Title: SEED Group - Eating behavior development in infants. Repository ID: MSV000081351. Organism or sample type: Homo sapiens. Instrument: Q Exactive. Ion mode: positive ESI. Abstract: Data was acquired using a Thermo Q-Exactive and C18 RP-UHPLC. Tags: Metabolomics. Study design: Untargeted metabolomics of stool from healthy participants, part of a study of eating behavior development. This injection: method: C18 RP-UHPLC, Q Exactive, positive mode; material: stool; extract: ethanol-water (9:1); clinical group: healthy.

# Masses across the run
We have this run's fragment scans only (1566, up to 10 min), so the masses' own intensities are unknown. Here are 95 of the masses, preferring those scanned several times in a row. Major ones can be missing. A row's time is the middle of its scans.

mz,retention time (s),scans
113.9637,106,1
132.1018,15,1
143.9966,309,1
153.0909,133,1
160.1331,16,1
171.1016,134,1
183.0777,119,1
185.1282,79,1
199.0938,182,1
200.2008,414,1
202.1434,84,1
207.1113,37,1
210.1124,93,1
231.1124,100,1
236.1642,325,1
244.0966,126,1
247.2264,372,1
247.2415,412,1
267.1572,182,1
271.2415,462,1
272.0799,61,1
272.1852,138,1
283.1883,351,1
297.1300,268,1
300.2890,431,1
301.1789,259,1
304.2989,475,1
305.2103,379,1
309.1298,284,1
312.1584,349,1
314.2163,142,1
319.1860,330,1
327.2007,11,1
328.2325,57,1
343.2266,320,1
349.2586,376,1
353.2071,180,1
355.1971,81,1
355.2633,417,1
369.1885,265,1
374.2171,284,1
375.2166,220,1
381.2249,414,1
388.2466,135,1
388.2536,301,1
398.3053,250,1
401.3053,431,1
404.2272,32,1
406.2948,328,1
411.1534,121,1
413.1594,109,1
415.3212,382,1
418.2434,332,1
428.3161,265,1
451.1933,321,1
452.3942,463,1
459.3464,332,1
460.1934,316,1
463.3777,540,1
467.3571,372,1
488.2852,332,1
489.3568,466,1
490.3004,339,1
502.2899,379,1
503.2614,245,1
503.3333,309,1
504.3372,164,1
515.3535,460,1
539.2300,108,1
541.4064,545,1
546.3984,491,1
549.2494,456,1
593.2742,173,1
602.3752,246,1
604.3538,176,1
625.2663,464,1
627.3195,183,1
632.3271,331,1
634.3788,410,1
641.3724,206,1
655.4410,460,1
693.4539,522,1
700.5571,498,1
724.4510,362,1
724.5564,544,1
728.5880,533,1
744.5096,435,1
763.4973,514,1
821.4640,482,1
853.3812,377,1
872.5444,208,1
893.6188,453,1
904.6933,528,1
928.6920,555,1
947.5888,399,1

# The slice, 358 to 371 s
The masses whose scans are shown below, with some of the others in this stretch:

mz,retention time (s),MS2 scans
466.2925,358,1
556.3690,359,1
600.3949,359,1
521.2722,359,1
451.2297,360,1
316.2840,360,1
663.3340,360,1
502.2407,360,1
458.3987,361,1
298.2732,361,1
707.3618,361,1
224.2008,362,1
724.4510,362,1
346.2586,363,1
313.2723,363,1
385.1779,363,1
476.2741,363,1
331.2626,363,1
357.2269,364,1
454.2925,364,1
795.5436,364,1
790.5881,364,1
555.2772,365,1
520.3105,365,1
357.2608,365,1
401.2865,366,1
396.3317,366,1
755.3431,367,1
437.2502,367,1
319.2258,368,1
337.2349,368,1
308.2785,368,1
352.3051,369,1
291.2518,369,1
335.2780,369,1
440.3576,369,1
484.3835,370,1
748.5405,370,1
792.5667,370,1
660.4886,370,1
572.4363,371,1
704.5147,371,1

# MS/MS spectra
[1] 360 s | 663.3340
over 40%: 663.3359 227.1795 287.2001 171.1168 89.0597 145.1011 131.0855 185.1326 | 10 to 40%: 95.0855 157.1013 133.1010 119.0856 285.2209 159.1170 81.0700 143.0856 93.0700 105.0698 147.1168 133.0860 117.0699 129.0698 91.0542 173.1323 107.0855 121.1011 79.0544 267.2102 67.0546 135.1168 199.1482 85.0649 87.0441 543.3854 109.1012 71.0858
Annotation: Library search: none. Formula candidates: C30H51N2O14+, score 0.27; C35H51O12+, score 0.11. By mass alone: 173.1323 C13H17+, 171.1168 C13H15+, 159.1170 C12H15+, 157.1013 C12H13+, 147.1168 C11H15+, 145.1011 C11H13+, 143.0856 C11H11+, 135.1168 C10H15+, 131.0855 C10H11+, 129.0698 C10H9+, 119.0856 C9H11+, 117.0699 C9H9+, 109.1012 C8H13+, 107.0855 C8H11+, 105.0698 C8H9+, 95.0855 C7H11+, 93.0700 C7H9+, 91.0542 C7H7+, 89.0597 C4H9O2+, 87.0441 C4H7O2+, 85.0649 C5H9O+, 81.0700 C6H9+, 79.0544 C6H7+, 71.0858 C5H11+, 67.0546 C5H7+.

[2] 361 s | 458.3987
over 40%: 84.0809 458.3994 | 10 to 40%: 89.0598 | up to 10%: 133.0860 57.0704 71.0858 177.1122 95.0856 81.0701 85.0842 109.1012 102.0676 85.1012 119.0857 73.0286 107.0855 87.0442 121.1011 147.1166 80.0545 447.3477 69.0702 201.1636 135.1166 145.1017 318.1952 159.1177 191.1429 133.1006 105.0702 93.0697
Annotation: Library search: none. Formula candidates: C30H52NO2+, score 0.61. Top candidate: [M+H]+ of C30H51NO2. If C30H52NO2+: fragments: 84.0809 C5H10N+, 57.0704 C4H9+.

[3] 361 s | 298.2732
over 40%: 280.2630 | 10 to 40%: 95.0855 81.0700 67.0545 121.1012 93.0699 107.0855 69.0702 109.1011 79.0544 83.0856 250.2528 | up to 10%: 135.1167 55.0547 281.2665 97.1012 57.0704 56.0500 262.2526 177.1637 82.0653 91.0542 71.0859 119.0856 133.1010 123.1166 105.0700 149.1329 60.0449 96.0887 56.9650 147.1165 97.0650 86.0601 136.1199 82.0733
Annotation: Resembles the [M+H]+ spectrum of SPB 17:1;O2 (m/z 286.2741); the precursor differs by +C. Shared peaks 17, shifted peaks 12. Likely C18H35NO2, observed as [M+H]+. The link is tentative.
Peaks: 280.2630 C18H34NO+ (H2O lost); 262.2526 C18H32N+ (2 H2O lost); 250.2528 C17H32N+ (CH4O2 lost); 149.1329 C11H17+; 147.1165 C11H15+; 135.1167 C10H15+; 123.1166 C9H15+ (C9H21NO2 lost); 119.0856 C9H11+; 109.1011 C8H13+ (C10H23NO2 lost); 107.0855 C8H11+; 105.0700 C8H9+; 97.1012 C7H13+; 97.0650 C6H9O+; 95.0855 C7H11+; 93.0699 C7H9+; 91.0542 C7H7+; 86.0601 C4H8NO+; 83.0856 C6H11+; 82.0653 C5H8N+; 81.0700 C6H9+; 79.0544 C6H7+; 71.0859 C5H11+; 69.0702 C5H9+; 67.0545 C5H7+; 60.0449 C2H6NO+; 57.0704 C4H9+; 56.0500 C3H6N+; 55.0547 C4H7+

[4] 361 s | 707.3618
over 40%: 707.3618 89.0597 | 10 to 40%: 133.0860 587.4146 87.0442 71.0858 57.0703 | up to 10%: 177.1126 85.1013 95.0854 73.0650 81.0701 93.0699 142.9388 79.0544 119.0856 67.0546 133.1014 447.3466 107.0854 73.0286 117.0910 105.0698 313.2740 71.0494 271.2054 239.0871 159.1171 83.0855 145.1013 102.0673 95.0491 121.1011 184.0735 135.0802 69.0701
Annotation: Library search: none. No confident formula. By mass alone: 119.0856 C9H11+, 107.0854 C8H11+, 95.0854 C7H11+, 93.0699 C7H9+, 89.0597 C4H9O2+, 87.0442 C4H7O2+, 85.1013 C6H13+, 81.0701 C6H9+, 79.0544 C6H7+, 73.0650 C4H9O+, 73.0286 C3H5O2+, 71.0858 C5H11+, 67.0546 C5H7+, 57.0703 C4H9+.

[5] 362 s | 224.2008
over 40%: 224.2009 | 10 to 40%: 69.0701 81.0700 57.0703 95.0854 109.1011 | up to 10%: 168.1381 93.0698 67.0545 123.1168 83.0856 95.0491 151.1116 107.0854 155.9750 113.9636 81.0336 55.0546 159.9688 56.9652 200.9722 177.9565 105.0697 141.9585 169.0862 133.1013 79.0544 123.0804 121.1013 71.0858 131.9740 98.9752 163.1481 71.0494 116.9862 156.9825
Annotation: C14H25NO, [M+H]+: Pellitorine or an isomer (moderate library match). CCCCCC=CC=CC(=O)NCC(C)C.
Peaks: 224.2009 precursor; 168.1381 C10H18NO+ (C4H8 lost); 151.1116 C10H15O+ (C4H11N lost); 123.1168 C9H15+ (C5H11NO lost); 109.1011 C8H13+ (C6H13NO lost); 95.0491 C6H7O+ (C8H19N lost); 93.0698 C7H9+ (C7H17NO lost); 83.0856 C6H11+ (C8H15NO lost); 81.0700 C6H9+ (C8H17NO lost); 81.0336 C5H5O+ (C9H21N lost); 79.0544 C6H7+ (C8H19NO lost); 69.0701 C5H9+ (C9H17NO lost); 67.0545 C5H7+ (C9H19NO lost); 57.0703 C4H9+ (C10H17NO lost); 55.0546 C4H7+ (C10H19NO lost)

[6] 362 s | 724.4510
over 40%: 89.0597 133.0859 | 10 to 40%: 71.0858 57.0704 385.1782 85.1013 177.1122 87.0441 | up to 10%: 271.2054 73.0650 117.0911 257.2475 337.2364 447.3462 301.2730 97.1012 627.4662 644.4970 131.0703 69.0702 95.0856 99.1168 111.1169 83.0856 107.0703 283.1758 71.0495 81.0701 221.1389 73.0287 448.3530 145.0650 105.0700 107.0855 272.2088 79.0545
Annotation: [M+NH4]+ of C32H66O14S; a weak lead is CCCCCCCCCCCCOCCOCCOCCOCCOCCOCCOCCOCCOCCOCCOS(=O)(=O)O or something close to it.
Peaks: 337.2364 C20H33O4+; 301.2730 C18H37O3+; 271.2054 C19H27O+; 257.2475 C16H33O2+; 177.1122 C8H17O4+; 117.0911 C6H13O2+; 89.0597 C4H9O2+; 87.0441 C4H7O2+; 85.1013 C6H13+; 73.0650 C4H9O+; 71.0858 C5H11+; 57.0704 C4H9+

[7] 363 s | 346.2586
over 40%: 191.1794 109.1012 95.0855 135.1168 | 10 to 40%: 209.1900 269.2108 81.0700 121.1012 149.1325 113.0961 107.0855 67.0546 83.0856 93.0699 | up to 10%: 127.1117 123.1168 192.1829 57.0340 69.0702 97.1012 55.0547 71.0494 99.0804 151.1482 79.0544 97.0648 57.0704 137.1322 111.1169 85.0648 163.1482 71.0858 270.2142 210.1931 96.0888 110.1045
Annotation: Ion C18H36NO5+, likely [M+NH4]+ of C18H32O5; structure open.
Peaks: 269.2108 C16H29O3+ (C2H7NO2 lost); 209.1900 C14H25O+ (C4H11NO4 lost); 149.1325 C11H17+; 135.1168 C10H15+; 127.1117 C8H15O+; 123.1168 C9H15+; 113.0961 C7H13O+; 109.1012 C8H13+; 107.0855 C8H11+; 97.1012 C7H13+; 95.0855 C7H11+; 93.0699 C7H9+; 83.0856 C6H11+; 81.0700 C6H9+; 69.0702 C5H9+; 67.0546 C5H7+; 57.0340 C3H5O+

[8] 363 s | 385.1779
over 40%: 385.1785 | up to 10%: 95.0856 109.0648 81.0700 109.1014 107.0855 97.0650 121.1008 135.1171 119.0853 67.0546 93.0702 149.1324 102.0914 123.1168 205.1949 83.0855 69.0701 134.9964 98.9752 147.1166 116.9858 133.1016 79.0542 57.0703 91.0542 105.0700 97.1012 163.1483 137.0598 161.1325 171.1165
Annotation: Tentative composition C21H30KO4+.
Peaks: 385.1785 precursor; 205.1949 C15H25+ (C6H5KO4 lost); 171.1165 C13H15+; 163.1483 C12H19+; 161.1325 C12H17+; 149.1324 C11H17+; 147.1166 C11H15+; 137.0598 C8H9O2+; 135.1171 C10H15+; 123.1168 C9H15+; 119.0853 C9H11+; 109.1014 C8H13+; 109.0648 C7H9O+; 107.0855 C8H11+; 105.0700 C8H9+; 97.1012 C7H13+; 97.0650 C6H9O+; 95.0856 C7H11+; 93.0702 C7H9+; 91.0542 C7H7+; 83.0855 C6H11+; 81.0700 C6H9+; 79.0542 C6H7+; 69.0701 C5H9+; 67.0546 C5H7+; 57.0703 C4H9+

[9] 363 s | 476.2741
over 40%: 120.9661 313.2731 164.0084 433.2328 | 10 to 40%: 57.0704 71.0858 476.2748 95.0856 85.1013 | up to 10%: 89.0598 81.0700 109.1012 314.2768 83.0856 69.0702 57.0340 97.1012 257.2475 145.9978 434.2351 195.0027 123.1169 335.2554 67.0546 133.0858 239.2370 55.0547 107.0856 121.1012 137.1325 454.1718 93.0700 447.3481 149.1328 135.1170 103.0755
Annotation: Ion formula C21H44NNaO7P+; adduct and structure open.
Peaks: 476.2748 precursor; 433.2328 C19H39NaO7P+ (C2H5N lost); 313.2731 C19H37O3+ (C2H7NNaO4P lost); 257.2475 C16H33O2+; 195.0027 C3H9NaO6P+; 164.0084 C2H8NNaO4P+; 145.9978 C2H6NNaO3P+; 123.1169 C9H15+; 109.1012 C8H13+; 97.1012 C7H13+; 95.0856 C7H11+; 89.0598 C4H9O2+; 85.1013 C6H13+; 83.0856 C6H11+; 81.0700 C6H9+; 71.0858 C5H11+; 69.0702 C5H9+; 57.0704 C4H9+; 57.0340 C3H5O+

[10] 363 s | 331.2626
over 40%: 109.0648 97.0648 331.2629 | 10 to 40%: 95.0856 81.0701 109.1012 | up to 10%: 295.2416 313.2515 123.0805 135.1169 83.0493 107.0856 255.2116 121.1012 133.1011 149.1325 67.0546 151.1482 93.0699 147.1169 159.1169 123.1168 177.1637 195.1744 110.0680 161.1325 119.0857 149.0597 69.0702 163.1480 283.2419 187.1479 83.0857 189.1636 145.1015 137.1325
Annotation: Ion C22H35O2+, likely [M+H]+ of C22H34O2; structure open.
Peaks: 331.2629 precursor; 313.2515 C22H33O+ (H2O lost); 295.2416 C22H31+ (2 H2O lost); 255.2116 C19H27+ (C3H8O2 lost); 151.1482 C11H19+ (C11H16O2 lost); 149.1325 C11H17+ (C11H18O2 lost); 135.1169 C10H15+ (C12H20O2 lost); 123.0805 C8H11O+; 109.1012 C8H13+; 109.0648 C7H9O+; 107.0856 C8H11+; 97.0648 C6H9O+; 95.0856 C7H11+; 93.0699 C7H9+; 83.0493 C5H7O+; 81.0701 C6H9+; 67.0546 C5H7+
Ranked candidates for C22H34O2 [M+H]+: CC(CO)C1CCC2C3CCC4=CC(=O)CCC4(C)C3CCC12C 15%; CC1CC2=CC(=O)CCC2(C)C2CCC3(C)C(CCCC3(C)O)C12 3%; other 82%

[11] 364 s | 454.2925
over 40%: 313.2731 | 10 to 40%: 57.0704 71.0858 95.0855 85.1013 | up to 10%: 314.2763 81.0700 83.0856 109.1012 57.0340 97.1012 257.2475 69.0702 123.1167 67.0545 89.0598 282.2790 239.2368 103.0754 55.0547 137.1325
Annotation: LPE 16:0, C21H44NO7P, [M+H]+; lysophosphatidylethanolamine by its class-specific fragments.
Peaks: 313.2731 C19H37O3+ (C2H8NO4P lost); 109.1012 C8H13+; 95.0855 C7H11+; 85.1013 C6H13+; 83.0856 C6H11+; 81.0700 C6H9+; 71.0858 C5H11+; 57.0704 C4H9+; 57.0340 C3H5O+

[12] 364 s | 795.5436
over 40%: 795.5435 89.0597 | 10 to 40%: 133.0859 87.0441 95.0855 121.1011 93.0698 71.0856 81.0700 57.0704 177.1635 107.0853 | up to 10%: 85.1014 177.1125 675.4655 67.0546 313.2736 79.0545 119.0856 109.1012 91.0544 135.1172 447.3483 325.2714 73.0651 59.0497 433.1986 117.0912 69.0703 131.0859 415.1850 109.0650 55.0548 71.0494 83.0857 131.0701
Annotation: [M+Na]+ of C39H80O14, probably CC(O)COC(C)COC(C)COC(C)COC(C)COC(C)COC(C)COC(C)COC(C)COC(C)COC(C)COC(C)COC(C)CO. Class: Organooxygen compounds. This ion alone may not settle the call.
Peaks: 795.5435 precursor; 325.2714 C18H38NaO3+; 313.2736 C19H37O3+; 177.1635 C13H21+; 177.1125 C8H17O4+; 135.1172 C10H15+; 119.0856 C9H11+; 117.0912 C6H13O2+; 109.1012 C8H13+; 107.0853 C8H11+; 95.0855 C7H11+; 93.0698 C7H9+; 91.0544 C7H7+; 89.0597 C4H9O2+ (piece *COC(C)CO); 87.0441 C4H7O2+; 85.1014 C6H13+; 81.0700 C6H9+; 79.0545 C6H7+; 73.0651 C4H9O+; 71.0856 C5H11+; 69.0703 C5H9+; 67.0546 C5H7+; 59.0497 C3H7O+; 57.0704 C4H9+

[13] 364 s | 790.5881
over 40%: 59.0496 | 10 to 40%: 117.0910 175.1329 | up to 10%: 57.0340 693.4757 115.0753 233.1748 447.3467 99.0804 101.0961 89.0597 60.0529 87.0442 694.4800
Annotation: Comes out with scan 12, and the two masses fit one molecule, C39H80O14, as [M+Na]+ there and [M+NH4]+ here. [M+NH4]+ of C39H80O14, probably CC(O)COC(C)COC(C)COC(C)COC(C)COC(C)COC(C)COC(C)COC(C)COC(C)COC(C)COC(C)COC(C)CO.
Peaks: 175.1329 C9H19O3+; 117.0910 C6H13O2+; 115.0753 C6H11O2+; 59.0496 C3H7O+; 57.0340 C3H5O+
Ranked candidates for C39H80O14 [M+NH4]+: CC(O)COC(C)COC(C)COC(C)COC(C)COC(C)COC(C)COC(C)COC(C)COC(C)COC(C)COC(C)COC(C)CO 77%; other 23%

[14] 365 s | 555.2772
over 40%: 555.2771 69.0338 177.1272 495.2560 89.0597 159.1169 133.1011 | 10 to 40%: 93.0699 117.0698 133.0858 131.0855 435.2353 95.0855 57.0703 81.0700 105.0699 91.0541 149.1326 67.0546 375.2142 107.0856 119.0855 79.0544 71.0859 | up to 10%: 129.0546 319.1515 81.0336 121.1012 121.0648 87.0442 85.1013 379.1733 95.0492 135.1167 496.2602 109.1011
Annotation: Tentative composition C26H44NaO11+. This ion alone may not settle the call.
Peaks: 555.2771 precursor; 495.2560 C24H40NaO9+ (C2H4O2 lost); 379.1733 C18H28NaO7+ (C8H16O4 lost); 375.2142 C20H32NaO5+ (C6H12O6 lost); 319.1515 C16H24NaO5+; 177.1272 C12H17O+; 159.1169 C12H15+; 149.1326 C11H17+; 135.1167 C10H15+; 131.0855 C10H11+; 129.0546 C6H9O3+; 121.0648 C8H9O+; 119.0855 C9H11+; 117.0698 C9H9+; 109.1011 C8H13+; 107.0856 C8H11+; 105.0699 C8H9+; 95.0855 C7H11+; 95.0492 C6H7O+; 93.0699 C7H9+; 91.0541 C7H7+; 89.0597 C4H9O2+; 87.0442 C4H7O2+; 85.1013 C6H13+; 81.0700 C6H9+; 81.0336 C5H5O+; 79.0544 C6H7+; 71.0859 C5H11+; 69.0338 C4H5O+; 67.0546 C5H7+; 57.0703 C4H9+

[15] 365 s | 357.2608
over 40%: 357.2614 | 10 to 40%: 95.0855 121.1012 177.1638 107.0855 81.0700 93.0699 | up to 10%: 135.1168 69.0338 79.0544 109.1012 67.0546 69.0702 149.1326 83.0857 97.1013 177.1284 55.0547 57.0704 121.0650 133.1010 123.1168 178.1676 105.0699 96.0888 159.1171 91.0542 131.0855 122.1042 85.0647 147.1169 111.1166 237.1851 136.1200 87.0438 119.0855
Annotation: [M+Na]+ of C18H38O5; a weak lead is 2-[2-[2-(2-decoxyethoxy)ethoxy]ethoxy]ethanol, CCCCCCCCCCOCCOCCOCCOCCO or something close to it. This ion alone may not settle the call.
Peaks: 357.2614 precursor; 237.1851 C15H25O2+; 177.1638 C13H21+; 159.1171 C12H15+; 149.1326 C11H17+; 147.1169 C11H15+; 135.1168 C10H15+; 131.0855 C10H11+; 123.1168 C9H15+; 121.0650 C8H9O+; 111.1166 C8H15+; 109.1012 C8H13+; 107.0855 C8H11+; 105.0699 C8H9+; 97.1013 C7H13+; 95.0855 C7H11+; 93.0699 C7H9+; 91.0542 C7H7+; 87.0438 C4H7O2+; 85.0647 C5H9O+; 83.0857 C6H11+; 81.0700 C6H9+; 79.0544 C6H7+; 69.0702 C5H9+; 69.0338 C4H5O+; 67.0546 C5H7+; 57.0704 C4H9+; 55.0547 C4H7+

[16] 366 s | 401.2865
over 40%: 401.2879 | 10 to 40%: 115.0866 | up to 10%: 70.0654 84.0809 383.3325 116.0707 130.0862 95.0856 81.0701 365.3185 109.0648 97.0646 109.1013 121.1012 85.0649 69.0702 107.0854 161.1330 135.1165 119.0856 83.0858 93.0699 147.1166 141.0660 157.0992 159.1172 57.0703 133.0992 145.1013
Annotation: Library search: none. Formula candidates: C18H37N6O4+, score 0.56. Top candidate: [M+H]+ of C18H36N6O4. If C18H37N6O4+: assigned ions: 130.0862 C6H12NO2+, 116.0707 C5H10NO2+, 115.0866 C5H11N2O+, 109.1013 C8H13+, 109.0648 C7H9O+, 107.0854 C8H11+, 97.0646 C6H9O+, 95.0856 C7H11+, 85.0649 C5H9O+, 84.0809 C5H10N+, 81.0701 C6H9+, 70.0654 C4H8N+, 69.0702 C5H9+.

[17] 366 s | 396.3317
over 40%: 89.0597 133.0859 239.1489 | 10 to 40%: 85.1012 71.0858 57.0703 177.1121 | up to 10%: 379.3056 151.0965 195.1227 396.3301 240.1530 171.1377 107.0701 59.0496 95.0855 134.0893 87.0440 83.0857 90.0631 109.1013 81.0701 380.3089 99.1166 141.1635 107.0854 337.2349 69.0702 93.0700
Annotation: [M+NH4]+ of C20H42O6; a weak lead is 2-[2-[2-[2-(2-decoxyethoxy)ethoxy]ethoxy]ethoxy]ethanol, CCCCCCCCCCOCCOCCOCCOCCOCCO or something close to it.
Peaks: 396.3301 precursor; 379.3056 C20H43O6+ (NH3 lost); 239.1489 C10H23O6+ (C10H23N lost); 195.1227 C8H19O5+; 177.1121 C8H17O4+; 151.0965 C6H15O4+; 89.0597 C4H9O2+; 85.1012 C6H13+; 71.0858 C5H11+; 57.0703 C4H9+

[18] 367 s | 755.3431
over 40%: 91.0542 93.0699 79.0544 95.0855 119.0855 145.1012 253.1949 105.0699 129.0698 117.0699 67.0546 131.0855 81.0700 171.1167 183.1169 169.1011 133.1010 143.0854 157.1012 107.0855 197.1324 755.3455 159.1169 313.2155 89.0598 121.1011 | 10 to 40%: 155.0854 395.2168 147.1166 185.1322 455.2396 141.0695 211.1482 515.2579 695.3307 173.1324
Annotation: Tentative composition C35H56NaO16+. This spectrum alone may not be enough to confirm it.
Peaks: 755.3455 precursor; 695.3307 C35H51O14+; 455.2396 C25H36NaO6+; 253.1949 C19H25+; 211.1482 C16H19+; 197.1324 C15H17+; 185.1322 C14H17+; 183.1169 C14H15+; 173.1324 C13H17+; 171.1167 C13H15+; 169.1011 C13H13+; 159.1169 C12H15+; 157.1012 C12H13+; 155.0854 C12H11+; 147.1166 C11H15+; 145.1012 C11H13+; 143.0854 C11H11+; 141.0695 C11H9+; 131.0855 C10H11+; 129.0698 C10H9+; 119.0855 C9H11+; 117.0699 C9H9+; 107.0855 C8H11+; 105.0699 C8H9+; 95.0855 C7H11+; 93.0699 C7H9+; 91.0542 C7H7+; 89.0598 C4H9O2+; 81.0700 C6H9+; 79.0544 C6H7+; 67.0546 C5H7+

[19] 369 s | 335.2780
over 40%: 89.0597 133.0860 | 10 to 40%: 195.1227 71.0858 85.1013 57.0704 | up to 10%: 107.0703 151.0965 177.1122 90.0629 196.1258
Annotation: Appears at about the same time as scan 15, and the two masses fit one molecule, C18H38O5, as [M+Na]+ there and [M+H]+ here. [M+H]+ of C18H38O5; a weak lead is 2-[2-[2-(2-decoxyethoxy)ethoxy]ethoxy]ethanol, CCCCCCCCCCOCCOCCOCCOCCO or something close to it.
Peaks: 195.1227 C8H19O5+ (C10H20 lost); 151.0965 C6H15O4+ (C12H24O lost); 107.0703 C4H11O3+; 85.1013 C6H13+; 71.0858 C5H11+; 57.0704 C4H9+

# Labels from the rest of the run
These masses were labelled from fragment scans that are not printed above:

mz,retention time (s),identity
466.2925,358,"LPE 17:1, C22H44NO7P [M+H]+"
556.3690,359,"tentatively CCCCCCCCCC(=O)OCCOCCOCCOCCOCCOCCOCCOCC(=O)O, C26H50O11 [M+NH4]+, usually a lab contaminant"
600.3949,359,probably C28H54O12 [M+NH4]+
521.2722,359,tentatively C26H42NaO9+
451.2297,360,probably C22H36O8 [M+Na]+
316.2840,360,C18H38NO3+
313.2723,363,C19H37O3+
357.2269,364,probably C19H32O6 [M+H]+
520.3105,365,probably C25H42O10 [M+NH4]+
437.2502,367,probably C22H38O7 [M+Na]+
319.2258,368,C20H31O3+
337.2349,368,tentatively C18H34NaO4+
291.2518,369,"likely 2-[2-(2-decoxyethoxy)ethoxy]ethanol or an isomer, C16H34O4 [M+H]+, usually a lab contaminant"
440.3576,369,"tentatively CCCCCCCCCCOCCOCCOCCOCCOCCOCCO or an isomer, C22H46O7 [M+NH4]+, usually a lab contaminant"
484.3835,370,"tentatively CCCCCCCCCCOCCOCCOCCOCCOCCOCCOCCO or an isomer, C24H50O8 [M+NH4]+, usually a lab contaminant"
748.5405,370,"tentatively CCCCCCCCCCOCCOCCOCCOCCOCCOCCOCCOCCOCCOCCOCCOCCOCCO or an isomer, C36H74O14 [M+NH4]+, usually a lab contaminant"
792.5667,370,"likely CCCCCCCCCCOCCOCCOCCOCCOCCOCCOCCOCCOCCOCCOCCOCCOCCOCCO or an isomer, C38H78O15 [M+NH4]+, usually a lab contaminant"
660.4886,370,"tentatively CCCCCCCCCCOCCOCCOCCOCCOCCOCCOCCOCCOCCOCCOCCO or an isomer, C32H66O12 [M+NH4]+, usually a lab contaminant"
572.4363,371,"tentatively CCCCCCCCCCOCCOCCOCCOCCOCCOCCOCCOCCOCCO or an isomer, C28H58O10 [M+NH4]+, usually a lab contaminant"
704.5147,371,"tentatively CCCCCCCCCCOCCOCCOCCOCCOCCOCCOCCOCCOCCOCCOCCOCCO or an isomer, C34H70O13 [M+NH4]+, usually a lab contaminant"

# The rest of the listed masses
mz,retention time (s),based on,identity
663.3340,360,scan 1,unassigned
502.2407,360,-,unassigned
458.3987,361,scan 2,unassigned
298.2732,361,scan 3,probably C18H35NO2 [M+H]+
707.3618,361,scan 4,unassigned
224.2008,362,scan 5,"tentatively Pellitorine or an isomer, C14H25NO [M+H]+"
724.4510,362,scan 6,"tentatively CCCCCCCCCCCCOCCOCCOCCOCCOCCOCCOCCOCCOCCOCCOS(=O)(=O)O or an isomer, C32H66O14S [M+NH4]+, usually a lab contaminant"
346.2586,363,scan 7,probably C18H32O5 [M+NH4]+
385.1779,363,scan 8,tentatively C21H30KO4+
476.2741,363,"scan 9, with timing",probably [M+Na]+ of the molecule that gives 454.2925 (LPE 16:0)
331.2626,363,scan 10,probably C22H34O2 [M+H]+
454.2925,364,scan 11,"LPE 16:0, C21H44NO7P [M+H]+"
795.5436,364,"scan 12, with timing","probably [M+Na]+ of the molecule that gives 790.5881 (C39H80O14), usually a lab contaminant"
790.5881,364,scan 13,"likely CC(O)COC(C)COC(C)COC(C)COC(C)COC(C)COC(C)COC(C)COC(C)COC(C)COC(C)COC(C)COC(C)CO, C39H80O14 [M+NH4]+, usually a lab contaminant"
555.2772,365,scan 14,tentatively C26H44NaO11+
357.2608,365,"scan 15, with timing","probably [M+Na]+ of the molecule that gives 335.2780 (C18H38O5), usually a lab contaminant"
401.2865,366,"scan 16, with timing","probably [M+Na]+ of the molecule that gives 396.3317 (C20H42O6), usually a lab contaminant"
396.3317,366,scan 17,"tentatively 2-[2-[2-[2-(2-decoxyethoxy)ethoxy]ethoxy]ethoxy]ethanol or an isomer, C20H42O6 [M+NH4]+, usually a lab contaminant"
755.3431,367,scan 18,tentatively C35H56NaO16+
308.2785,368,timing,"probably [M+NH4]+ of the molecule that gives 291.2518 (likely 2-[2-(2-decoxyethoxy)ethoxy]ethanol or an isomer), usually a lab contaminant"
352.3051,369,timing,"probably [M+NH4]+ of the molecule that gives 335.2780 (C18H38O5), usually a lab contaminant"
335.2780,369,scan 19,"tentatively 2-[2-[2-(2-decoxyethoxy)ethoxy]ethoxy]ethanol or an isomer, C18H38O5 [M+H]+, usually a lab contaminant"

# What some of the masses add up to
- At 364 s, 2 masses probably come from one molecule, LPE 16:0 (C21H44NO7P): 454.2925 [M+H]+ and 476.2741 [M+Na]+.
- At 364 s, 2 masses probably come from one molecule, likely CC(O)COC(C)COC(C)COC(C)COC(C)COC(C)COC(C)COC(C)COC(C)COC(C)COC(C)COC(C)COC(C)CO (C39H80O14), usually a lab contaminant: 790.5881 [M+NH4]+ and 795.5436 [M+Na]+.
- At 366 s, 2 masses probably come from one molecule, tentatively 2-[2-[2-[2-(2-decoxyethoxy)ethoxy]ethoxy]ethoxy]ethanol or an isomer (C20H42O6), usually a lab contaminant: 396.3317 [M+NH4]+ and 401.2865 [M+Na]+.
- At 369 s, 2 masses probably come from one molecule, likely 2-[2-(2-decoxyethoxy)ethoxy]ethanol or an isomer (C16H34O4), usually a lab contaminant: 291.2518 [M+H]+ and 308.2785 [M+NH4]+.
- At 369 s, 3 masses probably come from one molecule, tentatively 2-[2-[2-(2-decoxyethoxy)ethoxy]ethoxy]ethanol or an isomer (C18H38O5), usually a lab contaminant: 335.2780 [M+H]+, 357.2608 [M+Na]+ and 352.3051 [M+NH4]+.